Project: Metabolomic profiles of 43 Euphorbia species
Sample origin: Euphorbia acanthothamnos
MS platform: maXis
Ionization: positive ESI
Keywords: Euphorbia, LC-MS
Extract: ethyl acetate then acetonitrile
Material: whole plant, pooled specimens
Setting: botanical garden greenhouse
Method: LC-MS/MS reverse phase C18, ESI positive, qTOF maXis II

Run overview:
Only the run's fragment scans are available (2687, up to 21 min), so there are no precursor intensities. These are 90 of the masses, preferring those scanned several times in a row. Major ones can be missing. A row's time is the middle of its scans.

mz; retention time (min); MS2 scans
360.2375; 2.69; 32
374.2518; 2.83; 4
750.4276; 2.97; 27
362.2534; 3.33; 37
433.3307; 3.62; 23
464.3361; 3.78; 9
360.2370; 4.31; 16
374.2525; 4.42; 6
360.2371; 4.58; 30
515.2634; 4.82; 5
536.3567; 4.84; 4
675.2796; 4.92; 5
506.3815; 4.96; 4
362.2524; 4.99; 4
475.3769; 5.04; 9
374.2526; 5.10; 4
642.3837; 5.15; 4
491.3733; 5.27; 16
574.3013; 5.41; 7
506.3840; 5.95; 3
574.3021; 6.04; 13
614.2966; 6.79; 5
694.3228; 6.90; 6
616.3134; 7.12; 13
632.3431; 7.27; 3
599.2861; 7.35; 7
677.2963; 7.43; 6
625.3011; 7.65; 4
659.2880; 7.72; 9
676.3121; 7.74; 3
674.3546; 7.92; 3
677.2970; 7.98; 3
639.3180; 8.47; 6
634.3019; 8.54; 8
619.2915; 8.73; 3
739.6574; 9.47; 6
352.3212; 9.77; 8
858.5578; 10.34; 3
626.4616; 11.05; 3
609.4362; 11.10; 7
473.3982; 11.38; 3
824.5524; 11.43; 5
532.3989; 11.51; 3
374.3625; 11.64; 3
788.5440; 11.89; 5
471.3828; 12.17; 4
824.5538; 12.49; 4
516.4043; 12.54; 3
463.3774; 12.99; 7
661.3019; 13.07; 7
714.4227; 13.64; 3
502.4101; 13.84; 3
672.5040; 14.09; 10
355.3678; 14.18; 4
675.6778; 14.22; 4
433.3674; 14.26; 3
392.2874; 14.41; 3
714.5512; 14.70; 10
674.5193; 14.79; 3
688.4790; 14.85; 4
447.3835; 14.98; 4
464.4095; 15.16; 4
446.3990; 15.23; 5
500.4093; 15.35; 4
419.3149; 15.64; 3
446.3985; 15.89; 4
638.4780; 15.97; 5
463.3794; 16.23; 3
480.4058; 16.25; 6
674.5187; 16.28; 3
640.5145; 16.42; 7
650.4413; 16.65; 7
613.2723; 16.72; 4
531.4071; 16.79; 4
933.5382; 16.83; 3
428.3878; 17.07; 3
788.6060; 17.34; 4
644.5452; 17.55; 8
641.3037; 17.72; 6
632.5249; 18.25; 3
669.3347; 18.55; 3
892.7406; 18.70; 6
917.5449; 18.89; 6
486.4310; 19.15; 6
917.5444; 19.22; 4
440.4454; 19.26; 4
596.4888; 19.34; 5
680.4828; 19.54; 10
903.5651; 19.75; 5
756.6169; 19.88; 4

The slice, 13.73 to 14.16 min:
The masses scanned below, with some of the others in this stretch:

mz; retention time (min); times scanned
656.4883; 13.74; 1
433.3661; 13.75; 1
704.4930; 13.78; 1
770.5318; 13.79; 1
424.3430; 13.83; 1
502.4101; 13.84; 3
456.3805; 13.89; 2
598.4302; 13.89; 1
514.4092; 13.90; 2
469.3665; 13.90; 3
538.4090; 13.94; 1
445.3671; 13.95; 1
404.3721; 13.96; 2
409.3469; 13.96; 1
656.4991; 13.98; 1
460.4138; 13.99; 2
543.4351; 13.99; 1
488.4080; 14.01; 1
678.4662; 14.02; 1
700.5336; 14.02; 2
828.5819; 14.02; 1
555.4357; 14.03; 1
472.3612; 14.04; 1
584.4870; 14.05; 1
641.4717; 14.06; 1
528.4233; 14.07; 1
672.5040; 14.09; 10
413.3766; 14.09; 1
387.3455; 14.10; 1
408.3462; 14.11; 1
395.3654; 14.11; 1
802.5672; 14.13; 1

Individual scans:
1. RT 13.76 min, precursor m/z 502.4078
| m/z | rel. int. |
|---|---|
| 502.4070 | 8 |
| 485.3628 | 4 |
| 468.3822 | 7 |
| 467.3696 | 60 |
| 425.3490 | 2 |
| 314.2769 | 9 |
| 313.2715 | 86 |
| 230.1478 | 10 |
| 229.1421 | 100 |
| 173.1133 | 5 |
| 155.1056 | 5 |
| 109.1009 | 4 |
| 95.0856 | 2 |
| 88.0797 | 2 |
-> Ion formula probably C28H56NO6+.
Peak formulas, by exact mass: 109.1009 = C8H13+; 155.1056 = C9H15O2+; 229.1421 = C12H21O4+; 313.2715 = C19H37O3+; 467.3696 = C28H51O5+ (loss of H2O + NH3); 502.4070 = C28H56NO6+ (precursor)

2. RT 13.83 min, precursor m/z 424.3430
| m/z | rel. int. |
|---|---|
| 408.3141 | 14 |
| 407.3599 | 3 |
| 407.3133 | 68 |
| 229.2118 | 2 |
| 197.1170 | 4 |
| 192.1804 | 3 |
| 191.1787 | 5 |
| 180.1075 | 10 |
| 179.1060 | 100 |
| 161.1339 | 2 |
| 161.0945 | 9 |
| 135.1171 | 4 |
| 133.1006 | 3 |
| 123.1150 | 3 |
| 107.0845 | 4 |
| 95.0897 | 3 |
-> Likely formula C25H42O4 ([M+NH4]+, ion C25H46NO4+). Estimated probability 0.85.
Peak formulas, by exact mass: 161.0945 = C11H13O+; 179.1060 = C11H15O2+; 191.1787 = C14H23+; 407.3133 = C25H43O4+ (loss of NH3)

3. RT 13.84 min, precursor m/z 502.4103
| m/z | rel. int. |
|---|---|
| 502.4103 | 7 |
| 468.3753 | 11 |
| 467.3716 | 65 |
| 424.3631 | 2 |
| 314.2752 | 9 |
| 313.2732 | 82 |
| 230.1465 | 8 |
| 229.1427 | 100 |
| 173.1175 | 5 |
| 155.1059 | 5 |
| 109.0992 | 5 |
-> Ion formula probably C28H56NO6+.
Peak formulas, by exact mass: 155.1059 = C9H15O2+; 229.1427 = C12H21O4+; 467.3716 = C28H51O5+ (loss of H2O + NH3); 502.4103 = C28H56NO6+ (precursor)

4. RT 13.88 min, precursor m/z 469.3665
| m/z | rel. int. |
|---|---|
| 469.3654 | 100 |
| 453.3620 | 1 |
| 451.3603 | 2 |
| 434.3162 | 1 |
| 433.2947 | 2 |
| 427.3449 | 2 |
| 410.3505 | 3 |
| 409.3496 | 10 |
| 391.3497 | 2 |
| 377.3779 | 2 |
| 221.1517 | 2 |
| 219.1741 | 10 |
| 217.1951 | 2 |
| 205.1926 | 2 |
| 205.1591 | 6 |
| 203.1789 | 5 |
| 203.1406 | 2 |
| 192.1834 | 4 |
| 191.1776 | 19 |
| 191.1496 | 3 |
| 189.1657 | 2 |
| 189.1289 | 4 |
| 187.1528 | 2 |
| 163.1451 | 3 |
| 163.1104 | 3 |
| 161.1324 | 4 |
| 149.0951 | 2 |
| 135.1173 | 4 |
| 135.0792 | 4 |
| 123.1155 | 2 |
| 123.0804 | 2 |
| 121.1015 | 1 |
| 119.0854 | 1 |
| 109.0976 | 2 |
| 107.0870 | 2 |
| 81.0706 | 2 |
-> The ion is C31H49O3+.

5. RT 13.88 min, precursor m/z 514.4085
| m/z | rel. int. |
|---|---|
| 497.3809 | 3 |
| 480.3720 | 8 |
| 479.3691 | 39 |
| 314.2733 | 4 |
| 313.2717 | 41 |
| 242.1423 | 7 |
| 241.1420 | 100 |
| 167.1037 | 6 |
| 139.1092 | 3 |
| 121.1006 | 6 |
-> Ion formula probably C29H56NO6+.
Peak formulas, by exact mass: 241.1420 = C13H21O4+; 313.2717 = C19H37O3+; 479.3691 = C29H51O5+ (loss of H2O + NH3)

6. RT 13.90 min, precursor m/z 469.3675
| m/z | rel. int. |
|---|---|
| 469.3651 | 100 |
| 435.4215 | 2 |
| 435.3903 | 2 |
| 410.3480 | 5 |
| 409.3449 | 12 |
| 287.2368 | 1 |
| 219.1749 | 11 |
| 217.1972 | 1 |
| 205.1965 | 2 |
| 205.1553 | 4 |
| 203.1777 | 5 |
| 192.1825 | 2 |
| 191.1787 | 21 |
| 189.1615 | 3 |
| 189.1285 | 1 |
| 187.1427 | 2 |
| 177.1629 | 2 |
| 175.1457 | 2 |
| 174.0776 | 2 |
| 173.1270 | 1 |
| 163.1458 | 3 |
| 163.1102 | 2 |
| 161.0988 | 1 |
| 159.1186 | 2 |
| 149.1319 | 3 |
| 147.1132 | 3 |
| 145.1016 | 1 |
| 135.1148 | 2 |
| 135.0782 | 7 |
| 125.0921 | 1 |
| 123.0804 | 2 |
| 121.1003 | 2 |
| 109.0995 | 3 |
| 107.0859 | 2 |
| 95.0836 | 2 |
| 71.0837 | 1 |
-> The ion is C31H49O3+. This scan alone may not settle the call. Estimated probability 0.93.
Structure candidates for C31H48O3 [M+H]+, most likely first: COC(=O)C12CCC(C)(C)CC1=C1CCC3C4(C)CCC(=O)C(C)(C)C4CCC3(C)C1(C)CC2, p=14%; methyl betulonate, C=C(C)C1CCC2(C(=O)OC)CCC3(C)C(CCC4C5(C)CCC(=O)C(C)(C)C5CCC43C)C12, p=5%; something else, p=81%
Peak formulas, by exact mass: 109.0995 = C8H13+; 123.0804 = C8H11O+; 149.1319 = C11H17+; 163.1102 = C11H15O+; 177.1629 = C13H21+; 191.1787 = C14H23+; 203.1777 = C15H23+; 409.3449 = C29H45O+ (loss of C2H4O2); 469.3651 = C31H49O3+ (precursor)

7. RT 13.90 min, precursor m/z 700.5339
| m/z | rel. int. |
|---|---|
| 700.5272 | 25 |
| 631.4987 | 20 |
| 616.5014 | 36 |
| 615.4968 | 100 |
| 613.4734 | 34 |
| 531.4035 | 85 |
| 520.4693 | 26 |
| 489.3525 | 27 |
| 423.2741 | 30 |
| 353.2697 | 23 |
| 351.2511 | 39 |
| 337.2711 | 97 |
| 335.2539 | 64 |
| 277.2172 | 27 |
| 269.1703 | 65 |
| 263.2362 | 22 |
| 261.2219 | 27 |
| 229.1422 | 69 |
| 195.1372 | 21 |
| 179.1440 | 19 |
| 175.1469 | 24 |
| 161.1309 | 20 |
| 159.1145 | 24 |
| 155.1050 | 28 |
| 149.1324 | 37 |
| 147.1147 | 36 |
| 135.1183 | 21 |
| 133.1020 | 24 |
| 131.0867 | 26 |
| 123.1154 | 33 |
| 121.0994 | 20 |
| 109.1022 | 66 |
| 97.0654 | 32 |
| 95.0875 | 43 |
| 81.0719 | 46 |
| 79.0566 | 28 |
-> Losses from the precursor: C6H12O6 to 520.4693. Small ions: 123.1154 C9H15+.

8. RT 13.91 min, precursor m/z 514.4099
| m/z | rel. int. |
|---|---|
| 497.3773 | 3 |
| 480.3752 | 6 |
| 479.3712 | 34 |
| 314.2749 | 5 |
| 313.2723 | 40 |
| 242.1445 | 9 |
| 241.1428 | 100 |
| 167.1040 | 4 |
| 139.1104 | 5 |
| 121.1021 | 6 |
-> Ion formula probably C29H56NO6+.
Peak formulas, by exact mass: 139.1104 = C9H15O+; 241.1428 = C13H21O4+; 313.2723 = C19H37O3+; 479.3712 = C29H51O5+ (loss of H2O + NH3)

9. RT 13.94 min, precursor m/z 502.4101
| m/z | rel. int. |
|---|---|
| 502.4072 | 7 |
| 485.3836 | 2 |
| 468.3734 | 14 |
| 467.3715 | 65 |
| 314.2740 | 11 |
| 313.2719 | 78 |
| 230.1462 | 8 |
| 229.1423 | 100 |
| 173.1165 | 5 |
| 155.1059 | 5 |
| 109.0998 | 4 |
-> Ion formula probably C28H56NO6+.
Peak formulas, by exact mass: 109.0998 = C8H13+; 155.1059 = C9H15O2+; 173.1165 = C9H17O3+; 229.1423 = C12H21O4+; 313.2719 = C19H37O3+; 467.3715 = C28H51O5+ (loss of H2O + NH3); 502.4072 = C28H56NO6+ (precursor)

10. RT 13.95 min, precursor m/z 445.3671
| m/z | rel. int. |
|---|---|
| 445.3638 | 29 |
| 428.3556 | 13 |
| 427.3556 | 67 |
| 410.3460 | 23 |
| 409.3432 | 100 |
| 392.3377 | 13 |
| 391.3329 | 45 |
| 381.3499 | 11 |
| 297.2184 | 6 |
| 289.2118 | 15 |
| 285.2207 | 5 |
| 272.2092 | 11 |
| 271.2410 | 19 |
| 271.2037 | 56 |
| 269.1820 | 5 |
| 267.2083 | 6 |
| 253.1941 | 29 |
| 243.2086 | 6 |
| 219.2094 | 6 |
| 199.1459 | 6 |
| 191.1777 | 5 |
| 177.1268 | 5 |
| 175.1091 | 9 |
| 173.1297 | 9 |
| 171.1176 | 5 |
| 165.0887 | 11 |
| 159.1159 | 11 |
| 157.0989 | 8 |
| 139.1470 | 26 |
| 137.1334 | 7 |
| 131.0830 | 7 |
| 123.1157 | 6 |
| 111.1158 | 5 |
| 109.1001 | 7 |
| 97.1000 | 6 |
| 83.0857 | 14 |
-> The ion is C29H49O3+. Estimated probability 0.95. Likely class: Steroids and steroid derivatives.
Peak formulas, by exact mass: 83.0857 = C6H11+; 97.1000 = C7H13+; 109.1001 = C8H13+; 111.1158 = C8H15+; 123.1157 = C9H15+; 139.1470 = C10H19+; 159.1159 = C12H15+; 177.1268 = C12H17O+; 191.1777 = C14H23+; 199.1459 = C15H19+; 219.2094 = C16H27+; 243.2086 = C18H27+; 271.2037 = C19H27O+; 271.2410 = C20H31+; 285.2207 = C20H29O+; 381.3499 = C28H45+ (loss of CH2O2 + H2O); 391.3329 = C29H43+ (loss of 3 H2O); 409.3432 = C29H45O+ (loss of 2 H2O); 427.3556 = C29H47O2+ (loss of H2O); 445.3638 = C29H49O3+ (precursor)

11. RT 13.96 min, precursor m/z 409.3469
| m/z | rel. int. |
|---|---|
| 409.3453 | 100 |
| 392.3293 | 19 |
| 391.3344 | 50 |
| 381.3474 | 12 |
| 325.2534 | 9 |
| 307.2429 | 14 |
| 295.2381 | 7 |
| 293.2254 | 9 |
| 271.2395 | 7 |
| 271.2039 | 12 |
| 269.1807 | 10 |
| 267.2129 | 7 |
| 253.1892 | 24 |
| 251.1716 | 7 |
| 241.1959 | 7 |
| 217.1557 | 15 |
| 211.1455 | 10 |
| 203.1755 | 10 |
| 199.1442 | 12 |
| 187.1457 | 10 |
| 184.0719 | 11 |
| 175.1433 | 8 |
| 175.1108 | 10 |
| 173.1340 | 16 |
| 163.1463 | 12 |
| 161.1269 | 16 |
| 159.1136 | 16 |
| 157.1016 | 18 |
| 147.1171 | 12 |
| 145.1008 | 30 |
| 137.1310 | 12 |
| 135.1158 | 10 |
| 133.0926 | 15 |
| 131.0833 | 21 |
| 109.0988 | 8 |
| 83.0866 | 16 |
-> Losses from the precursor: H2O to 391.3344. Small ions: 145.1008 C11H13+, 137.1310 C10H17+, 135.1158 C10H15+.

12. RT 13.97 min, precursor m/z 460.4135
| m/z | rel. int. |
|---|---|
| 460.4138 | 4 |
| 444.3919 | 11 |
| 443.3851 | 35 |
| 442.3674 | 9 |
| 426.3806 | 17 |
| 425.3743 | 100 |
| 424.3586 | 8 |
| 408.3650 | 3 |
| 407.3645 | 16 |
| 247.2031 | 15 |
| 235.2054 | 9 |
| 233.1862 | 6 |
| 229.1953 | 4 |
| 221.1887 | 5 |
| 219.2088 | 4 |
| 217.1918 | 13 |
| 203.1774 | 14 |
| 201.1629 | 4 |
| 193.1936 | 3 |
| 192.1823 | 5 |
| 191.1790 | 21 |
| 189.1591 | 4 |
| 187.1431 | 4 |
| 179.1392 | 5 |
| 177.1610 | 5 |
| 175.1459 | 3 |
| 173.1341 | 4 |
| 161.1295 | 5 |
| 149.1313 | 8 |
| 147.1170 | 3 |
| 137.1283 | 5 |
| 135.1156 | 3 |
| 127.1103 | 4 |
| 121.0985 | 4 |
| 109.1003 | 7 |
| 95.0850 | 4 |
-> Likely formula C30H50O2 ([M+NH4]+, ion C30H54NO2+). Estimated probability 0.96.
Peak formulas, by exact mass: 95.0850 = C7H11+; 109.1003 = C8H13+; 127.1103 = C8H15O+; 149.1313 = C11H17+; 191.1790 = C14H23+; 203.1774 = C15H23+; 221.1887 = C15H25O+; 247.2031 = C17H27O+; 407.3645 = C30H47+ (loss of 2 H2O + NH3); 425.3743 = C30H49O+ (loss of H2O + NH3); 443.3851 = C30H51O2+ (loss of NH3); 444.3919 = C30H52O2+•; 460.4138 = C30H54NO2+ (precursor)

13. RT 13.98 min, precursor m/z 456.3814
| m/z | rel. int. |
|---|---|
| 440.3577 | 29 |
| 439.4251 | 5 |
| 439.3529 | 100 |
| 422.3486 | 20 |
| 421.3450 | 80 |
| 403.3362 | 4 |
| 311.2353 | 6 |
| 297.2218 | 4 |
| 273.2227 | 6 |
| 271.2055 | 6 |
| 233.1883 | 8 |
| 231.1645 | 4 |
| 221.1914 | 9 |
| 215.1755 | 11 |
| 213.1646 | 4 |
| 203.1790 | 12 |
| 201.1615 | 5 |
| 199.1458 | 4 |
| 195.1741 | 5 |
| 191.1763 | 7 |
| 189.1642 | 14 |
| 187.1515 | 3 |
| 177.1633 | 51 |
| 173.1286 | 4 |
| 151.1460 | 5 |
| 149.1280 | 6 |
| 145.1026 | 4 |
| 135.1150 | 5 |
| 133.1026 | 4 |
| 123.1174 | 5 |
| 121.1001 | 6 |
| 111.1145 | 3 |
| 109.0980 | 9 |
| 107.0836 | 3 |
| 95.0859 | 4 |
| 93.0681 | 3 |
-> Ion formula probably C30H50NO2+. Another ion of the same compound would help confirm this. Estimated probability 0.71.
Peak formulas, by exact mass: 135.1150 = C10H15+; 177.1633 = C13H21+; 203.1790 = C15H23+; 233.1883 = C16H25O+; 311.2353 = C22H31O+; 421.3450 = C30H45O+ (loss of H2O + NH3); 439.3529 = C30H47O2+ (loss of NH3)

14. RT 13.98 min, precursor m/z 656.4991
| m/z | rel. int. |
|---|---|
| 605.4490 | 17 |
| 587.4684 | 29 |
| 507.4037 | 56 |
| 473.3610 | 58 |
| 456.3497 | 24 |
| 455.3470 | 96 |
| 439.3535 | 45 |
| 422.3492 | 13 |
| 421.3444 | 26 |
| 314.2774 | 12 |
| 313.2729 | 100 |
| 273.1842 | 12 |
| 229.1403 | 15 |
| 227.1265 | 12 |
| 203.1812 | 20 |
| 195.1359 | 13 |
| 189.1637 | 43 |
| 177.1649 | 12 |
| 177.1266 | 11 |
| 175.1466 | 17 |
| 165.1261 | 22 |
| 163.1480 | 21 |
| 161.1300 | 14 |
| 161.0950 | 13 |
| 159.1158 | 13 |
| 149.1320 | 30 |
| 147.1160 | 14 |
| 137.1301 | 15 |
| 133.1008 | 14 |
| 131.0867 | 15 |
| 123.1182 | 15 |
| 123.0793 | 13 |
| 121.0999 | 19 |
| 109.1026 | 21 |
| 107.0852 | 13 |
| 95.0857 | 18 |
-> Small ions: 159.1158 C12H15+, 149.1320 C11H17+, 147.1160 C11H15+, 133.1008 C10H13+, 107.0852 C8H11+.

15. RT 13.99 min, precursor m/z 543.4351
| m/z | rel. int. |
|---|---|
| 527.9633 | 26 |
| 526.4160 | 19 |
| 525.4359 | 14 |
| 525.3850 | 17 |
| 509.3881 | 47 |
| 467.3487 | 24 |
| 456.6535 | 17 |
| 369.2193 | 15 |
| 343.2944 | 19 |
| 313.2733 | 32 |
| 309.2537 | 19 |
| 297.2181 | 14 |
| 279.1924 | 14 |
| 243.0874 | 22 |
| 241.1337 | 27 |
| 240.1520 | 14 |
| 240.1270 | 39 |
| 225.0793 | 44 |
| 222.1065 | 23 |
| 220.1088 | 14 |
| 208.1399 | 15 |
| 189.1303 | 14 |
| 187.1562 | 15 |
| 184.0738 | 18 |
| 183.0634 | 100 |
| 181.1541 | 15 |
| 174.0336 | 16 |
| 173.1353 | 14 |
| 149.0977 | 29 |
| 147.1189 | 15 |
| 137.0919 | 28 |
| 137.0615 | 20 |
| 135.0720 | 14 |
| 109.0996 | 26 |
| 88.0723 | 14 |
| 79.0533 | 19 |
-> The ion is C30H59N2O6+. Another ion of the same compound would help confirm this.

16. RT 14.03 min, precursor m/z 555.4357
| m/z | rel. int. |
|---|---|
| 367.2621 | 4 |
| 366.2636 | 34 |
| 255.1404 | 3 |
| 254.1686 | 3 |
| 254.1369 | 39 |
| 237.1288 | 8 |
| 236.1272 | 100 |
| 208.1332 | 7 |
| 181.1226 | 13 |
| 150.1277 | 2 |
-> Ion formula probably C31H59N2O6+. Another ion of the same compound would help confirm this. Estimated probability 0.54.
Peak formulas, by exact mass: 236.1272 = C13H18NO3+; 254.1369 = C13H20NO4+

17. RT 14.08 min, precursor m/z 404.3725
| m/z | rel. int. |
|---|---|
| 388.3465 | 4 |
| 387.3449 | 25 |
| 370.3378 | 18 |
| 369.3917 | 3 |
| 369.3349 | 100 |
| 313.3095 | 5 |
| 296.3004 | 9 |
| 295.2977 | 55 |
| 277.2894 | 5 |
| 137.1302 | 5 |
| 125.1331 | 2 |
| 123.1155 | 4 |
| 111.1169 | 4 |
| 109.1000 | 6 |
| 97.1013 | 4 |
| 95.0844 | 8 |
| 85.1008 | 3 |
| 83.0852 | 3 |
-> Tentatively the lipid MG 20:0 (C23H46O4, [M+NH4]+). Estimated probability 0.50.
Peak formulas, by exact mass: 95.0844 = C7H11+; 109.1000 = C8H13+; 111.1169 = C8H15+; 295.2977 = C20H39O+; 313.3095 = C20H41O2+ (loss of C3H9NO2); 369.3349 = C23H45O3+ (loss of H2O + NH3); 387.3449 = C23H47O4+ (loss of NH3)

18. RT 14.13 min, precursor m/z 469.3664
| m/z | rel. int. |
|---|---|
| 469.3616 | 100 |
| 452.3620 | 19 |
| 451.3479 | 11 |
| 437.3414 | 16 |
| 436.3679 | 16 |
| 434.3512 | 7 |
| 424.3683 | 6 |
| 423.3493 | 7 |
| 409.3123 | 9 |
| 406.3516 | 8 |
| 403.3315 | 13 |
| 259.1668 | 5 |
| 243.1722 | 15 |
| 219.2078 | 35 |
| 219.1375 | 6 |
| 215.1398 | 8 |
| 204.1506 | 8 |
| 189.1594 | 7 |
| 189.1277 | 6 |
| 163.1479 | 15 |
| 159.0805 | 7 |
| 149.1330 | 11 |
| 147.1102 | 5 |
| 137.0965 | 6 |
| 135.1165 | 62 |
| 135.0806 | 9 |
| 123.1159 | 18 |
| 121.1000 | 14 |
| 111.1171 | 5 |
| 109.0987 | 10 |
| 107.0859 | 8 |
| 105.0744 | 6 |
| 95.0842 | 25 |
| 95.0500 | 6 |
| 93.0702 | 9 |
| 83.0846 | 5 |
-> Small ions: 135.1165 C10H15+, 123.1159 C9H15+, 83.0846 C6H11+.

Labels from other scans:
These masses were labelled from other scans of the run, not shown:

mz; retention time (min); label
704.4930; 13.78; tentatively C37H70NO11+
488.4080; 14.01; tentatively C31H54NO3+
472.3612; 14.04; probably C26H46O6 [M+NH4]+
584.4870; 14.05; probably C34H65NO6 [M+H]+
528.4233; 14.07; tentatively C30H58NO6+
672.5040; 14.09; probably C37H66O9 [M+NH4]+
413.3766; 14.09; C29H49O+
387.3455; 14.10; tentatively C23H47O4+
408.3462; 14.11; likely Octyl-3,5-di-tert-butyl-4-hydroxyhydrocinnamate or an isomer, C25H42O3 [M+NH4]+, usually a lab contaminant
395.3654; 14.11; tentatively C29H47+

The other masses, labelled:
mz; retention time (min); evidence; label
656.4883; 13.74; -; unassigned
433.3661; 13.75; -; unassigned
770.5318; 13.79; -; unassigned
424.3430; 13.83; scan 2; probably C25H42O4 [M+NH4]+
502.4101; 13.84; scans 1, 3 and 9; tentatively C28H56NO6+
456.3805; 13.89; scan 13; tentatively C30H50NO2+
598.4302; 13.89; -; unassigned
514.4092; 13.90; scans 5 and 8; tentatively C29H56NO6+
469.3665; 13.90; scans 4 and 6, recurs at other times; probably C31H49O3+ (perhaps background, or a peak's tail)
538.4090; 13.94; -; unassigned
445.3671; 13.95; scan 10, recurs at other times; C29H49O3+ (perhaps background, or a peak's tail)
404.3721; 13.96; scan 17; tentatively MG 20:0, C23H46O4 [M+NH4]+
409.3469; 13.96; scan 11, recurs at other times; unassigned (perhaps background, or a peak's tail)
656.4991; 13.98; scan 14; unassigned
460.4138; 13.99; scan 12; probably C30H50O2 [M+NH4]+
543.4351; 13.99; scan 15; probably C30H59N2O6+
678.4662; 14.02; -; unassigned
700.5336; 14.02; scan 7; unassigned
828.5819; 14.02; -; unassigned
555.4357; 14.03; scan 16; tentatively C31H59N2O6+
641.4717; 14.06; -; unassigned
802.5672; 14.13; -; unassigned